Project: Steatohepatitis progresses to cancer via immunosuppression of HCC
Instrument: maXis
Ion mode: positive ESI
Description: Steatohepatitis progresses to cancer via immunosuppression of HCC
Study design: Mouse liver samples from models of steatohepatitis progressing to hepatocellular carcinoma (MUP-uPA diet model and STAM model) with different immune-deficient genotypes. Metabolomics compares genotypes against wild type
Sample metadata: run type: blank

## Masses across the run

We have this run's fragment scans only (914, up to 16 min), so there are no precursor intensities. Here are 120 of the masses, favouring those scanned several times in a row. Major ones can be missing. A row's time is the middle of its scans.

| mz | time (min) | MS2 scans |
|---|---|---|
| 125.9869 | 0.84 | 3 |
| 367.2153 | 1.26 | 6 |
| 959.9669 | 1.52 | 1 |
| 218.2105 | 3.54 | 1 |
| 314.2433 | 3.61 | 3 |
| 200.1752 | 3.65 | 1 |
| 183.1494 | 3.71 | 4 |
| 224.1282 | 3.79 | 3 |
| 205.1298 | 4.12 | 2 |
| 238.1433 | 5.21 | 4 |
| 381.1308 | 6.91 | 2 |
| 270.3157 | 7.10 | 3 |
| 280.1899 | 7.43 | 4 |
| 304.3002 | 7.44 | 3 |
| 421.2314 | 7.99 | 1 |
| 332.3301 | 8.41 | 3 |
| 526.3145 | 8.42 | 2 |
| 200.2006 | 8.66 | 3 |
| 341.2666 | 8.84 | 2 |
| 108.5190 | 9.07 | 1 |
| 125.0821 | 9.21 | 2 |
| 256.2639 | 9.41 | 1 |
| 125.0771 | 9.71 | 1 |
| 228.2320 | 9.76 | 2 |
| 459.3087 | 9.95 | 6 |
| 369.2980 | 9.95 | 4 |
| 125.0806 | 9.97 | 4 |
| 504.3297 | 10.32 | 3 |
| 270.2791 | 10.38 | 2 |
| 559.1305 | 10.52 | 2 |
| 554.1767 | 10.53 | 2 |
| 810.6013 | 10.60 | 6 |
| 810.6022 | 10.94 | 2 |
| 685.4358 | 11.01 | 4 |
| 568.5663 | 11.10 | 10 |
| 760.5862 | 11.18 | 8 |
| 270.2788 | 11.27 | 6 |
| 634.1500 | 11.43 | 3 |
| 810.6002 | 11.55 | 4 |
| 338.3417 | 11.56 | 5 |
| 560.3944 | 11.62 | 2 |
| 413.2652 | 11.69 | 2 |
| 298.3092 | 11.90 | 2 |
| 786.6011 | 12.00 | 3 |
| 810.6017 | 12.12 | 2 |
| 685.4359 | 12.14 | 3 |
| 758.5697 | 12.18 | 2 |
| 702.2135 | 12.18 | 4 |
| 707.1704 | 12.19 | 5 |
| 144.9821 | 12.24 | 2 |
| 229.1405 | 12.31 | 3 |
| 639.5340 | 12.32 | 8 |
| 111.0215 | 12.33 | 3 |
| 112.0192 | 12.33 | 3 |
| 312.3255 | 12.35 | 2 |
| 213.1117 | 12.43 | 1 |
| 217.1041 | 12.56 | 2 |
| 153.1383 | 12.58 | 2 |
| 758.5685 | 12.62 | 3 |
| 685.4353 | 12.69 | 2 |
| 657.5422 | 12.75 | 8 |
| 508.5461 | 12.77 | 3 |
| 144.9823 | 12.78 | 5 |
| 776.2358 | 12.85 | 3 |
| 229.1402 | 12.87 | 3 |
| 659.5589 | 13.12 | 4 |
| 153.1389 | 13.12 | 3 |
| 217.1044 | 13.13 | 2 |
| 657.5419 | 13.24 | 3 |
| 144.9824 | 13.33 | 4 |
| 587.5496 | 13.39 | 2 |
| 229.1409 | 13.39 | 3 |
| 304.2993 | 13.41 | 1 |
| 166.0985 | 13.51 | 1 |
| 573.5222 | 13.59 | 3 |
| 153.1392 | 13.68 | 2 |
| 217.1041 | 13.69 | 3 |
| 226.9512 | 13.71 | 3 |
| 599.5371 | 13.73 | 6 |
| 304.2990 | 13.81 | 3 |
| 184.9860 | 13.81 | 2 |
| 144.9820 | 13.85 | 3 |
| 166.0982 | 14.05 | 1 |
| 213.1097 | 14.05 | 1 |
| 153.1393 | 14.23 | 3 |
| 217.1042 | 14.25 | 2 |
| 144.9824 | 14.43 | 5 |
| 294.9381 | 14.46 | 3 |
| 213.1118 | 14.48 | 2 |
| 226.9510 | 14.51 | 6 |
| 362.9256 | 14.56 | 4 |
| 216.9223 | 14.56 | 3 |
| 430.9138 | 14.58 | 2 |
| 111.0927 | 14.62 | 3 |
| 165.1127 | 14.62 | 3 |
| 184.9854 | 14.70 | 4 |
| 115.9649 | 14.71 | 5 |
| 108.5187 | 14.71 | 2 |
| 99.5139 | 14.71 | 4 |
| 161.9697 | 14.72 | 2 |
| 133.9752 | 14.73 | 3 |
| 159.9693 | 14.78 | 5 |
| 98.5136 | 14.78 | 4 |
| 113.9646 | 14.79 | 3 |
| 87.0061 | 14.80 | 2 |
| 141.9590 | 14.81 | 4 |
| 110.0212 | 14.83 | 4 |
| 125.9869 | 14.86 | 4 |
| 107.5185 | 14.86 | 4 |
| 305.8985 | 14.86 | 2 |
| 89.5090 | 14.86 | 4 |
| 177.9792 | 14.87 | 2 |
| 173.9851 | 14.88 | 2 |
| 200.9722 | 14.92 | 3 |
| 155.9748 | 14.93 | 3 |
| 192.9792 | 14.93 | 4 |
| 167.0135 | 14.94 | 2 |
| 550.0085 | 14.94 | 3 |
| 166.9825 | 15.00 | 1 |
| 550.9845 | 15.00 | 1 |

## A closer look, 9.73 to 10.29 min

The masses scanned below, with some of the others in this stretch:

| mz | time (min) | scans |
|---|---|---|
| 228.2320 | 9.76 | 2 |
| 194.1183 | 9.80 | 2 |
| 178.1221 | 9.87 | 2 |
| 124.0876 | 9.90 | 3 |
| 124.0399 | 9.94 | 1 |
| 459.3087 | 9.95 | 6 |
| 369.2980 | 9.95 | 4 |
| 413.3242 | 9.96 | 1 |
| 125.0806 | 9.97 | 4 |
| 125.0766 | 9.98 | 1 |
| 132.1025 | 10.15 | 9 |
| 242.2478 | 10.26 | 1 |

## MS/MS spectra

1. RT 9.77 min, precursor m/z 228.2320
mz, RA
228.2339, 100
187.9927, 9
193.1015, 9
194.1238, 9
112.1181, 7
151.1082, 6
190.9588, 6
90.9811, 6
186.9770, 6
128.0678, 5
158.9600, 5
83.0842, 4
The ion is C14H30NO+. This scan alone may not settle the call.

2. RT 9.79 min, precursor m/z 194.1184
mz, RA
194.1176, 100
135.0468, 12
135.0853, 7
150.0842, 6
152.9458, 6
The ion is C11H16NO2+. This scan alone may not settle the call.

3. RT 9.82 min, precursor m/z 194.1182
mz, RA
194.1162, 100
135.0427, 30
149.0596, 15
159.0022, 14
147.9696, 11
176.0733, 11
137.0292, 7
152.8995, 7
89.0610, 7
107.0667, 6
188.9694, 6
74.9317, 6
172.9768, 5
Best ion formula, uncertain: C11H16NO2+.

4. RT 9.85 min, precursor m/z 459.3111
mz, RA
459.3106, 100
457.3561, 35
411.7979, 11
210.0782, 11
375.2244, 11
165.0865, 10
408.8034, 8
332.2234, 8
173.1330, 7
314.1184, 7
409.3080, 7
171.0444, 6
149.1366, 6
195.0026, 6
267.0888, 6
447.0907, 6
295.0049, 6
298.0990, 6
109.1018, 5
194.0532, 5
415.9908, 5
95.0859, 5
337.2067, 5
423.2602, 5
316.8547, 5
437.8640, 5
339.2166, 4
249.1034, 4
Low-mass fragments fit 109.1018 C8H13+, 95.0859 C7H11+.

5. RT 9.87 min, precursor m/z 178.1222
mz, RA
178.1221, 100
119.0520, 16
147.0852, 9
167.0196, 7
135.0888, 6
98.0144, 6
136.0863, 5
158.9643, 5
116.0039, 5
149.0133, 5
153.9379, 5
Best ion formula, uncertain: C11H16NO+. This scan alone may not settle the call.

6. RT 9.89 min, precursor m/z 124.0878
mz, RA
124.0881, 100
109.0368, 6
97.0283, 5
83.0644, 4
Best ion formula, uncertain: C6H10N3+. This scan alone may not settle the call.

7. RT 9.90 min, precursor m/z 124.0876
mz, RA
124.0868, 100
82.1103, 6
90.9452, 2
Best ion formula, uncertain: C6H10N3+. This scan alone may not settle the call.

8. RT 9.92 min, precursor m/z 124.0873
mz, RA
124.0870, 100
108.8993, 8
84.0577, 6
Best ion formula, uncertain: C6H10N3+. This scan alone may not settle the call.

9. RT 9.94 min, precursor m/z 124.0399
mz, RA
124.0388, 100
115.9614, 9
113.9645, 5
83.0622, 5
Best ion formula, uncertain: C6H6NO2+.

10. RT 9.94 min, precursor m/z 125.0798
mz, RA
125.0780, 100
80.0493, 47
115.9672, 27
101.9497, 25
Reads as inorganic or metal-containing ion. This scan alone may not settle the call. (p = 0.73)

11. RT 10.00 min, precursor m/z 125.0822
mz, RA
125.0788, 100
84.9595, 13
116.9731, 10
Reads as inorganic or metal-containing ion. This scan alone may not settle the call. (p = 0.74)

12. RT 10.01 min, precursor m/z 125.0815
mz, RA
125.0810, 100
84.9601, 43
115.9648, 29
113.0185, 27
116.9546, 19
Reads as inorganic or metal-containing ion. This scan alone may not settle the call. (p = 0.76)

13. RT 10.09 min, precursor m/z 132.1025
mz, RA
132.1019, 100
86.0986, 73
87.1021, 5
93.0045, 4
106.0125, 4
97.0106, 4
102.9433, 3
The ion is C6H14NO2+. This scan alone may not settle the call.

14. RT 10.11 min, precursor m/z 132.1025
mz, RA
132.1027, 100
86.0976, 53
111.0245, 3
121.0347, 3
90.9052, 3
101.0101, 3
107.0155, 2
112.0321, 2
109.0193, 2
Ion C6H14NO2+, likely [M+H]+ of C6H13NO2; structure open. (p = 0.89). Likely class: Carboxylic acids and derivatives. This scan alone may not settle the call.
Peak formulas, by exact mass:
  86.0976 C5H12N+ loss of CH2O2
  132.1027 C6H14NO2+ precursor

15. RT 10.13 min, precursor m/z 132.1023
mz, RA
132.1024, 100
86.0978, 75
[M+H]+ of C6H13NO2; a weak lead is Leucine, CC(C)CC(N)C(=O)O or something close to it. (p = 0.52). Likely class: Carboxylic acids and derivatives. This scan alone may not settle the call.
Peak formulas, by exact mass:
  86.0978 C5H12N+ loss of CH2O2
  132.1024 C6H14NO2+ precursor

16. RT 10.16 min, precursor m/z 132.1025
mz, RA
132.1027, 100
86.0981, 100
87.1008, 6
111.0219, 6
The ion is C6H14NO2+. This scan alone may not settle the call.

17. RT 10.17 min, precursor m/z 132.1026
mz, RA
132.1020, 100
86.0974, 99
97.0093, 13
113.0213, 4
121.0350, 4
Ion C6H14NO2+, likely [M+H]+ of C6H13NO2; structure open. (p = 0.93). Likely class: Carboxylic acids and derivatives. This scan alone may not settle the call.
Peak formulas, by exact mass:
  86.0974 C5H12N+ loss of CH2O2
  132.1020 C6H14NO2+ precursor
Ranked candidates for C6H13NO2 [M+H]+:
  47% Leucine, CC(C)CC(N)C(=O)O
  6% Isoleucine, CCC(C)C(N)C(=O)O
  47% other

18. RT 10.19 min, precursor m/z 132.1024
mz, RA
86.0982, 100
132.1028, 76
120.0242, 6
The ion is C6H14NO2+. This scan alone may not settle the call.

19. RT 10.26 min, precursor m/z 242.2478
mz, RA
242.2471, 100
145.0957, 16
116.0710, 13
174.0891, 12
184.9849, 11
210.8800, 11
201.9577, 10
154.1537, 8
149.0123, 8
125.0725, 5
The ion is C15H32NO+. This scan alone may not settle the call.

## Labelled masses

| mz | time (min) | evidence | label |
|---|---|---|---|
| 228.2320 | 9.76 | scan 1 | probably C14H30NO+ |
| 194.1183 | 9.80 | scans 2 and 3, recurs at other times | probably C11H16NO2+ (perhaps background, or a peak's tail) |
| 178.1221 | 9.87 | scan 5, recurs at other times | tentatively C11H16NO+ (perhaps background, or a peak's tail) |
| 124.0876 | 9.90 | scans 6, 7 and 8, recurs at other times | tentatively C6H10N3+ (perhaps background, or a peak's tail) |
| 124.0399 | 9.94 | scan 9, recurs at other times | tentatively C6H6NO2+ (perhaps background, or a peak's tail) |
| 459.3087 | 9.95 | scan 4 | not assigned |
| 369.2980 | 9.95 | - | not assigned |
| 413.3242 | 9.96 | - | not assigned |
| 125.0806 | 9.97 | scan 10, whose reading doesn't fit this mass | not assigned |
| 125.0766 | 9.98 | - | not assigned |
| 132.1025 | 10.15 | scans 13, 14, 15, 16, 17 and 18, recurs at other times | tentatively Leucine or an isomer, C6H13NO2 [M+H]+ (perhaps background, or a peak's tail) |
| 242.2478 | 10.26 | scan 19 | probably C15H32NO+ |